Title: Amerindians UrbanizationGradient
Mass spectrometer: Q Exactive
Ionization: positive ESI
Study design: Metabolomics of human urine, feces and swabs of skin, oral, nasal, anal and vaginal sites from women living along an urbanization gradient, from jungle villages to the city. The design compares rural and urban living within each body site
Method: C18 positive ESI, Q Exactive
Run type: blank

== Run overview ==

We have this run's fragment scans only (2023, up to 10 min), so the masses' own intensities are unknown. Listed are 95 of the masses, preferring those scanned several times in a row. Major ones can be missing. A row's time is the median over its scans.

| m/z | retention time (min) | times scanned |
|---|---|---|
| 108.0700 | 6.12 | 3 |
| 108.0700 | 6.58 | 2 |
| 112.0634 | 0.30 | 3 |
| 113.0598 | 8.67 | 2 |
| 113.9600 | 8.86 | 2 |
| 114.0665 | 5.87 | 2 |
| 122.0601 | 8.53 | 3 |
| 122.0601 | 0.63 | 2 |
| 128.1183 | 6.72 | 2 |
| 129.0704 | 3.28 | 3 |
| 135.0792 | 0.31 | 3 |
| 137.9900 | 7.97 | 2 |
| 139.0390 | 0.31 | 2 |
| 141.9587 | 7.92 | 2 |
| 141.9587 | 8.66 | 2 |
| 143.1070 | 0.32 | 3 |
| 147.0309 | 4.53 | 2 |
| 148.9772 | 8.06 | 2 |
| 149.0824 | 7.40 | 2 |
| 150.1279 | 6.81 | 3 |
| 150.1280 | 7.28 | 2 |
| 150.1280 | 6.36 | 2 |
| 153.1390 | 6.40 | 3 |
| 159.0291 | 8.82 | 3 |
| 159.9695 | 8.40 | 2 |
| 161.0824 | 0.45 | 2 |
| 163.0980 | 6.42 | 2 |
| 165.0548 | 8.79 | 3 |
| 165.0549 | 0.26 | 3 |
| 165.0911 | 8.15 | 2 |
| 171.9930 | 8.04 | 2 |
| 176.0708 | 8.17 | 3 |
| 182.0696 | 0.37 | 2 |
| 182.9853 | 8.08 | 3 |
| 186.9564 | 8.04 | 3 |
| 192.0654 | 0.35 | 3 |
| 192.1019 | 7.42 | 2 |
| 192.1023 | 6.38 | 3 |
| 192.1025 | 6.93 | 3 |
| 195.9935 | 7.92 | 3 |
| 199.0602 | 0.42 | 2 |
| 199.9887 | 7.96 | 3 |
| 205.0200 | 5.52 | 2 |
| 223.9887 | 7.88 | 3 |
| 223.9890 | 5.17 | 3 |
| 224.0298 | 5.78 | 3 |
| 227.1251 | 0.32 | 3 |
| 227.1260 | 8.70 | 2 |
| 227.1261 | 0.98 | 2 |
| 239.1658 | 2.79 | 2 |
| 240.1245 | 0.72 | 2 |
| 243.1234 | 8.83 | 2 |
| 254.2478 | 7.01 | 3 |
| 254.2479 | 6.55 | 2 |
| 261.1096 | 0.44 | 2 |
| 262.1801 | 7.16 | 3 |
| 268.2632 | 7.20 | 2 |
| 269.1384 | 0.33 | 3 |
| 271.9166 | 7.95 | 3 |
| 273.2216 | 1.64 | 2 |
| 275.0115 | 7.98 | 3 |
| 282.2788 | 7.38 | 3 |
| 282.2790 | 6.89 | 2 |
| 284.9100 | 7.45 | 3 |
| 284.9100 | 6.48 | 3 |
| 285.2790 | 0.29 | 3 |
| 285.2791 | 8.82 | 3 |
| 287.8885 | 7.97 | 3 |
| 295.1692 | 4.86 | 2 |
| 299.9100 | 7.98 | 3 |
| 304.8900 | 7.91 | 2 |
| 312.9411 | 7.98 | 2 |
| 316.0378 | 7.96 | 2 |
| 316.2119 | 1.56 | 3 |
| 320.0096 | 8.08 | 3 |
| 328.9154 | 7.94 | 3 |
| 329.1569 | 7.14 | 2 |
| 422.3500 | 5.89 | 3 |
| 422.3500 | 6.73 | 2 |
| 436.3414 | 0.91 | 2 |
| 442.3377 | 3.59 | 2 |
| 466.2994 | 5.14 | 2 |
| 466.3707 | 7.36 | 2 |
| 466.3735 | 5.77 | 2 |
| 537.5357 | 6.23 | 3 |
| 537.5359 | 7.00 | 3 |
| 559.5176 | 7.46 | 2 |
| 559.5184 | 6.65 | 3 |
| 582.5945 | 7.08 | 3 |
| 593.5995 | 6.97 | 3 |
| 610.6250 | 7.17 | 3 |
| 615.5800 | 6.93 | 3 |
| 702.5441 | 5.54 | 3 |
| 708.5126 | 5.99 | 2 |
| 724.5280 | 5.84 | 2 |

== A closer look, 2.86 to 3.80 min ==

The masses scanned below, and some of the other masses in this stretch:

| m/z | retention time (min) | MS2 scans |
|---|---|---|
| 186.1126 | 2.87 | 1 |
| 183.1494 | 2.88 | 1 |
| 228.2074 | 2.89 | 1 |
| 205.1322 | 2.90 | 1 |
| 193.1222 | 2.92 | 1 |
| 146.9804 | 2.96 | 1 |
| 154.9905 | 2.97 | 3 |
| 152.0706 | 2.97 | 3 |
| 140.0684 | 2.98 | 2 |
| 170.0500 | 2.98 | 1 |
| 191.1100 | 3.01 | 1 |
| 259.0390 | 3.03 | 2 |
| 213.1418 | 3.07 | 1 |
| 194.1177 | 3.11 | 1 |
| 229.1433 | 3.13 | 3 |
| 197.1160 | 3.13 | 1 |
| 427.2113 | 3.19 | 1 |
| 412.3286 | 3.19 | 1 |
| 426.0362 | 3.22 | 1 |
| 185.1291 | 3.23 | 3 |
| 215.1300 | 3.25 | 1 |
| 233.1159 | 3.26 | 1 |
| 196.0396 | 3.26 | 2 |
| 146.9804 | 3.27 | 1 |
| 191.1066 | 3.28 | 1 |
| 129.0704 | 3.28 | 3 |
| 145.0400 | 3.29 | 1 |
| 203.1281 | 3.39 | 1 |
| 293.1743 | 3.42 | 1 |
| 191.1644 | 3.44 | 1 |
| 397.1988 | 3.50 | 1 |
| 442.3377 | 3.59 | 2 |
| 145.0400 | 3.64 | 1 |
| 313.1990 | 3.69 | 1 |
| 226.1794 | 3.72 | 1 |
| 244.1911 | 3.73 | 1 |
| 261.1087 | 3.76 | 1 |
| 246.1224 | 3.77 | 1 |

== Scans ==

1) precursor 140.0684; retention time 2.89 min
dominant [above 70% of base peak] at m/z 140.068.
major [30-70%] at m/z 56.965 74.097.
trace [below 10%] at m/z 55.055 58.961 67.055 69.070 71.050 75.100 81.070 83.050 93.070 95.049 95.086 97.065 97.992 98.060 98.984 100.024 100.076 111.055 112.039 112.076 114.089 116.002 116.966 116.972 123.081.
Tentative composition C5H11NNaO2+. This spectrum alone may not be enough to confirm it. Some main peaks are unassigned, so the spectrum may be mixed.

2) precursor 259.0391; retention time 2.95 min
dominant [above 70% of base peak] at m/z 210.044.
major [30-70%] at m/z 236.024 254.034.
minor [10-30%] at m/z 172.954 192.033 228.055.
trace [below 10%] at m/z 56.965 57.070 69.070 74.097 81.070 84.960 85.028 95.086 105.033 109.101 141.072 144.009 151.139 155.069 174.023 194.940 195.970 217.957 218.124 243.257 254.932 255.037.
Reads as metal adduct ion. Confidence 0.66.

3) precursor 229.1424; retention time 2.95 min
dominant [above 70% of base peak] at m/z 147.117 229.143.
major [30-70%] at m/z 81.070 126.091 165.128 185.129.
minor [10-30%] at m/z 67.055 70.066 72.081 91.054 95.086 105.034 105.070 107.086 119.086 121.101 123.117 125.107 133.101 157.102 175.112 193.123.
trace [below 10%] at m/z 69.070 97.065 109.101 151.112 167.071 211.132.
Precursor loses 3 H2O to 175.112, CH2O2 + H2O to 165.128. Low-mass fragments fit 165.128 C11H17O+, 151.112 C10H15O+, 125.107 C7H13N2+, 123.117 C9H15+, 121.101 C9H13+, 109.101 C8H13+, 107.086 C8H11+, 97.065 C6H9O+, 95.086 C7H11+, 81.070 C6H9+, 72.081 C4H10N+, 70.066 C4H8N+, 69.070 C5H9+, 67.055 C5H7+.

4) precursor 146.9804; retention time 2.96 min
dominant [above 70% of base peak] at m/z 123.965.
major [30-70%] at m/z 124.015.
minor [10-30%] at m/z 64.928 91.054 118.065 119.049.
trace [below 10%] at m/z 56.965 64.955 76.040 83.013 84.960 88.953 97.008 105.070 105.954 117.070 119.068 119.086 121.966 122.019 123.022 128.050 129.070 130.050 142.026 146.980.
No confident match or formula.

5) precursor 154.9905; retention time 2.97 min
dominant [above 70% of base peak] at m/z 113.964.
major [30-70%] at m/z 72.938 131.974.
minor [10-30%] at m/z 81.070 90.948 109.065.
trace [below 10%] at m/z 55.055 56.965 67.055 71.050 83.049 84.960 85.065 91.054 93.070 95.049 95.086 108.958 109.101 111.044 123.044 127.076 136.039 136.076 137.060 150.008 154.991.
Reads as inorganic or metal-containing ion. Confidence 0.80.

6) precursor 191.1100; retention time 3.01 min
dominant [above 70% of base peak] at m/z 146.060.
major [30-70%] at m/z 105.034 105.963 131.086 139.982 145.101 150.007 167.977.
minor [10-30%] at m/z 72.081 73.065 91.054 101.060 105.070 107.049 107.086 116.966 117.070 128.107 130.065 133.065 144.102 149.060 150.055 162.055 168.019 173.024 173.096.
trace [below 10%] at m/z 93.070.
Low-mass fragments fit 128.107 C7H14NO+, 101.060 C5H9O2+, 73.065 C4H9O+.

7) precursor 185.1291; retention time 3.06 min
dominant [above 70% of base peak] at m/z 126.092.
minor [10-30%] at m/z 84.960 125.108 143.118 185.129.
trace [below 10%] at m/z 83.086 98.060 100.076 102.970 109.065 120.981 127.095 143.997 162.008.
Likely formula C9H16N2O2 ([M+H]+, ion C9H17N2O2+). Confidence 0.87.
Possible structures for C9H16N2O2 [M+H]+ (probability):
- N-[3-(2-oxopyrrolidin-1-yl)propyl]acetamide, CC(=O)NCCCN1CCCC1=O 0.51
- not listed 0.49
Assigned peaks:
- 185.129 C9H17N2O2+ precursor
- 143.118 C7H15N2O+ loss of C2H2O
- 126.092 C7H12NO+ loss of C2H5NO
- 125.108 C7H13N2+ loss of C2H4O2
- 109.065 C7H9O+ loss of C2H8N2O
- 100.076 C5H10NO+ loss of C4H7NO
- 98.060 C5H8NO+ loss of C4H9NO
- 83.086 C6H11+

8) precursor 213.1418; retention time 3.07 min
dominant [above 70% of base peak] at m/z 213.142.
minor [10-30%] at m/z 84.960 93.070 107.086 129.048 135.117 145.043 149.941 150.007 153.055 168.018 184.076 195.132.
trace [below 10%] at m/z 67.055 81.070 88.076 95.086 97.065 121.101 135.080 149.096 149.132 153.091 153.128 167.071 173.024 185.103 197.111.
Precursor loses H2O to 195.132. Low-mass fragments fit 149.132 C11H17+, 135.117 C10H15+, 121.101 C9H13+, 107.086 C8H11+, 95.086 C7H11+, 93.070 C7H9+, 81.070 C6H9+, 67.055 C5H7+.

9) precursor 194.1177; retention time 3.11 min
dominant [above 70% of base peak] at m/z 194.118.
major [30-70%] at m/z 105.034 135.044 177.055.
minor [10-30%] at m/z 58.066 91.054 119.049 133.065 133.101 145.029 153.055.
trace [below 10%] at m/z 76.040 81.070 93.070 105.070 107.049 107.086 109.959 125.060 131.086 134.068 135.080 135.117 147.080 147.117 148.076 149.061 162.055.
Tentative composition C11H16NO2+. Confidence 0.57.
Assigned peaks:
- 194.118 C11H16NO2+ precursor
- 148.076 C9H10NO+ loss of C2H6O
- 147.080 C10H11O+ loss of CH5NO
- 135.117 C10H15+ loss of CHNO2
- 135.080 C9H11O+ loss of C2H5NO
- 135.044 C8H7O2+ loss of C3H9N
- 133.101 C10H13+ loss of CH3NO2
- 133.065 C9H9O+ loss of C2H7NO
- 131.086 C10H11+ loss of CH5NO2
- 125.060 C7H9O2+ loss of C4H7N
- 119.049 C8H7O+ loss of C3H9NO
- 107.086 C8H11+ loss of C3H5NO2
- 107.049 C7H7O+ loss of C4H9NO
- 105.070 C8H9+ loss of C3H7NO2
- 105.034 C7H5O+ loss of C4H11NO
- 93.070 C7H9+
- 91.054 C7H7+
- 81.070 C6H9+
- 76.040 C2H6NO2+
- 58.066 C3H8N+

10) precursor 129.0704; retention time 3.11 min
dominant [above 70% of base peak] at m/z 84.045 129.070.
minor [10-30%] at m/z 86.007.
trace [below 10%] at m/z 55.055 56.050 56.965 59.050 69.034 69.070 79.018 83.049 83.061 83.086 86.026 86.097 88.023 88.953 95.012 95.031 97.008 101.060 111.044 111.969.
Tentative composition C10H9+.

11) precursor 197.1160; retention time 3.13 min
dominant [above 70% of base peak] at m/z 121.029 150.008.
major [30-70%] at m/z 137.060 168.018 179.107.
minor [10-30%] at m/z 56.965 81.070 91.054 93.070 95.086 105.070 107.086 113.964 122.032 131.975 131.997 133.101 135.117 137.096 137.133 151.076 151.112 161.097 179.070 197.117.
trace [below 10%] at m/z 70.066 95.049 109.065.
Tentative composition C9H18NaO3+. This spectrum alone may not be enough to confirm it. Some main peaks are unassigned, so the spectrum may be mixed.

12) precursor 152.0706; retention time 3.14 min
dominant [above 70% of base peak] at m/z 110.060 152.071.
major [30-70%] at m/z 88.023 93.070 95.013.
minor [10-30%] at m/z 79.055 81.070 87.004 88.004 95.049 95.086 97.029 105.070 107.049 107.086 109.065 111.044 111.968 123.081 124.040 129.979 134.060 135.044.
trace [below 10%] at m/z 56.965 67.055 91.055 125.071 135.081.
Likely formula C8H9NO2 ([M+H]+, ion C8H10NO2+). Confidence 0.73.
Possible structures for C8H9NO2 [M+H]+ (probability):
- Acetaminophen, CC(=O)Nc1ccc(O)cc1 0.18
- 1,2,3,6-Tetrahydrophthalimide, O=C1NC(=O)C2CC=CCC12 0.11
- 2-Acetamidophenol, CC(=O)Nc1ccccc1O 0.05
- not listed 0.66
Assigned peaks:
- 152.071 C8H10NO2+ precursor
- 135.044 C8H7O2+ loss of NH3
- 134.060 C8H8NO+ loss of H2O
- 124.040 C6H6NO2+ loss of C2H4
- 111.044 C6H7O2+ loss of C2H3N
- 110.060 C6H8NO+ loss of C2H2O
- 109.065 C7H9O+ loss of HNCO
- 107.049 C7H7O+ loss of CH3NO
- 97.029 C5H5O2+ loss of C3H5N
- 95.049 C6H7O+ loss of C2H3NO
- 95.013 C5H3O2+ loss of C3H7N
- 93.070 C7H9+ loss of CHNO2
- 91.055 C7H7+ loss of CH3NO2
- 81.070 C6H9+ loss of C2HNO2
- 79.055 C6H7+ loss of C2H3NO2
- 67.055 C5H7+ loss of C3H3NO2

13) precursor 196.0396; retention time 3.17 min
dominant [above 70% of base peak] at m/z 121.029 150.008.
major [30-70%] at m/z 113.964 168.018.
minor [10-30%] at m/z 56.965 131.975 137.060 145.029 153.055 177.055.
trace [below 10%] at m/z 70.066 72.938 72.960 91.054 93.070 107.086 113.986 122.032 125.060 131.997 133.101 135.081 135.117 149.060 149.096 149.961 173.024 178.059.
Probably not a sample metabolite as such: calcium adduct ion, CaC6H10N3O2+. Confidence 0.67.

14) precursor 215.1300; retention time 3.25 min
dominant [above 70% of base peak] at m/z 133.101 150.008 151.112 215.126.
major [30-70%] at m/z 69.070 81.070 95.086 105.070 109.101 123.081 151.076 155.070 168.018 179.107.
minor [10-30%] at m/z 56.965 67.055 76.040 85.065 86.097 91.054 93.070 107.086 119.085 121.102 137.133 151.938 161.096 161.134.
Low-mass fragments fit 151.112 C10H15O+, 137.133 C10H17+, 121.102 C9H13+, 109.101 C8H13+, 107.086 C8H11+, 95.086 C7H11+, 93.070 C7H9+, 86.097 C5H12N+, 85.065 C5H9O+, 81.070 C6H9+, 69.070 C5H9+, 67.055 C5H7+. Often a marker: 86.097 (leucine or isoleucine immonium); isomers are possible.

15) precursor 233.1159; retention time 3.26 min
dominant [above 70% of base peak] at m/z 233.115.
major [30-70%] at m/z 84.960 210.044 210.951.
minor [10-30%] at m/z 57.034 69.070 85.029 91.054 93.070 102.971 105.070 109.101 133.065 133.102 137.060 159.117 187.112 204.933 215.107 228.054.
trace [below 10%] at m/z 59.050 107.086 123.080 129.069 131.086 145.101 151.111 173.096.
Tentative composition C12H18NaO3+. Another ion of the same compound would help confirm this. Confidence 0.75.
Assigned peaks:
- 233.115 C12H18NaO3+ precursor
- 173.096 C12H13O+
- 159.117 C12H15+
- 151.111 C10H15O+ loss of C2H3NaO2
- 145.101 C11H13+
- 137.060 C8H9O2+ loss of C4H9NaO
- 133.102 C10H13+
- 133.065 C9H9O+
- 131.086 C10H11+
- 129.069 C10H9+
- 123.080 C8H11O+
- 109.101 C8H13+
- 107.086 C8H11+
- 105.070 C8H9+
- 93.070 C7H9+
- 91.054 C7H7+
- 85.029 C4H5O2+
- 69.070 C5H9+
- 59.050 C3H7O+
- 57.034 C3H5O+

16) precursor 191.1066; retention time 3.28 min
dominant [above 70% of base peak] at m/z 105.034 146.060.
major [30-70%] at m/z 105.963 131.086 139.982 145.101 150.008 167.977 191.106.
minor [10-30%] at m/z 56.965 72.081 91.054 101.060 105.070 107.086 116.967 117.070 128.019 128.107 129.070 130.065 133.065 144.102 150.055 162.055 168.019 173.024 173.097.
Tentative composition C12H15O2+. Some main peaks are unassigned, so the spectrum may be mixed.

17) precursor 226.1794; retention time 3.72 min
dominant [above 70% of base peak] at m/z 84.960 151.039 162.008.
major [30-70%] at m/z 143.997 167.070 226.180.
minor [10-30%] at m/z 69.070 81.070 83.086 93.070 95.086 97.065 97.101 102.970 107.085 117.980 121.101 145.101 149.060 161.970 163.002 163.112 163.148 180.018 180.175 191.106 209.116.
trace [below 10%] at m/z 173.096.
Tentative composition C13H24NO2+. This scan alone may not settle the call. Some main peaks are unassigned, so the spectrum may be mixed.

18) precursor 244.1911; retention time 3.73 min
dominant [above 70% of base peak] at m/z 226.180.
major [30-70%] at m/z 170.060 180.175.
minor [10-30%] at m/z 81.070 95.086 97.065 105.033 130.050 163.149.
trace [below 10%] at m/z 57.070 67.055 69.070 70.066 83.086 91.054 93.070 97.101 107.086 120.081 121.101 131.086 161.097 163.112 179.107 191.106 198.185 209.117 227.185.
Likely formula C13H25NO3 ([M+H]+, ion C13H26NO3+). Confidence 0.84.
Assigned peaks:
- 226.180 C13H24NO2+ loss of H2O
- 180.175 C12H22N+ loss of CH2O2 + H2O
- 163.149 C12H19+
- 163.112 C11H15O+
- 131.086 C10H11+
- 130.050 C5H8NO3+
- 121.101 C9H13+
- 120.081 C8H10N+
- 107.086 C8H11+
- 105.033 C7H5O+
- 97.065 C6H9O+
- 95.086 C7H11+
- 91.054 C7H7+
- 83.086 C6H11+
- 81.070 C6H9+
- 70.066 C4H8N+
- 69.070 C5H9+

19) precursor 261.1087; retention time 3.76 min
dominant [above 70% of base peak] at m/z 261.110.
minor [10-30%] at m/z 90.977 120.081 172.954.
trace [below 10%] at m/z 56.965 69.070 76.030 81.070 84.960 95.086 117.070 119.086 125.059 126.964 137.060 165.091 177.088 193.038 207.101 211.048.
Low-mass fragments fit 119.086 C9H11+, 117.070 C9H9+, 95.086 C7H11+, 81.070 C6H9+, 69.070 C5H9+.

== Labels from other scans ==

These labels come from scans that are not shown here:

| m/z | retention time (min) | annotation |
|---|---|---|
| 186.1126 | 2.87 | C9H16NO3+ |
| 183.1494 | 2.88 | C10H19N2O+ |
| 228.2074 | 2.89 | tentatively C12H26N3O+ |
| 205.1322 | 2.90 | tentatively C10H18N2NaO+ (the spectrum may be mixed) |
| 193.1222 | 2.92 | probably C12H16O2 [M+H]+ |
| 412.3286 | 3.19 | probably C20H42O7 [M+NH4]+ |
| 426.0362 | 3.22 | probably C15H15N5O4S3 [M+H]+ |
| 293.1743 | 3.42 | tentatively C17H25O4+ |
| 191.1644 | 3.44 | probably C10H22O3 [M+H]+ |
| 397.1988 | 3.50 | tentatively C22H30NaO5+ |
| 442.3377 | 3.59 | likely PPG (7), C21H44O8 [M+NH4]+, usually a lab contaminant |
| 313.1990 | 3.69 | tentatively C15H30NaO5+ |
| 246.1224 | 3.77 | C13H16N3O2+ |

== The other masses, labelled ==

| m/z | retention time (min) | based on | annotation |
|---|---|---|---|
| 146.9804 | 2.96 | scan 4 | unknown |
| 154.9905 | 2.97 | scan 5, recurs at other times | probably an inorganic or metal-containing ion (perhaps background, or a peak's tail) |
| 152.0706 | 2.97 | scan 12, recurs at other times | probably C8H9NO2 [M+H]+ (perhaps background, or a peak's tail) |
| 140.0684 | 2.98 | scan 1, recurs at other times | tentatively C5H11NNaO2+ (the spectrum may be mixed) (perhaps background, or a peak's tail) |
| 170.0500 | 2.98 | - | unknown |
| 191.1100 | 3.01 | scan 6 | unknown |
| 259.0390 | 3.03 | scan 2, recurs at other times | probably a metal adduct ion (perhaps background, or a peak's tail) |
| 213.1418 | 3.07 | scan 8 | unknown |
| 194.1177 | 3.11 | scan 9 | tentatively C11H16NO2+ |
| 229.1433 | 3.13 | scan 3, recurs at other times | unknown (perhaps background, or a peak's tail) |
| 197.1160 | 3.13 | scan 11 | tentatively C9H18NaO3+ (the spectrum may be mixed) |
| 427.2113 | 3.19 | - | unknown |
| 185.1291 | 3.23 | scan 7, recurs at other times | probably C9H16N2O2 [M+H]+ (perhaps background, or a peak's tail) |
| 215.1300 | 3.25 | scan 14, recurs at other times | unknown (perhaps background, or a peak's tail) |
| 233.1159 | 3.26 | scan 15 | tentatively C12H18NaO3+ |
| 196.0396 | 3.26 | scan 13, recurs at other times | probably a calcium adduct ion (perhaps background, or a peak's tail) |
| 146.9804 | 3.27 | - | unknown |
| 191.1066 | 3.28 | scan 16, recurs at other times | tentatively C12H15O2+ (the spectrum may be mixed) (perhaps background, or a peak's tail) |
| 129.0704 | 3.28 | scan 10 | tentatively C10H9+ |
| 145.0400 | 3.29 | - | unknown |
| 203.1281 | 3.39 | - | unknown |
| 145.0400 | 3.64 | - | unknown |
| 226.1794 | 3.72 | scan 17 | tentatively C13H24NO2+ (the spectrum may be mixed) |
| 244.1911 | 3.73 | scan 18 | probably C13H25NO3 [M+H]+ |
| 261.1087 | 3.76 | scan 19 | unknown |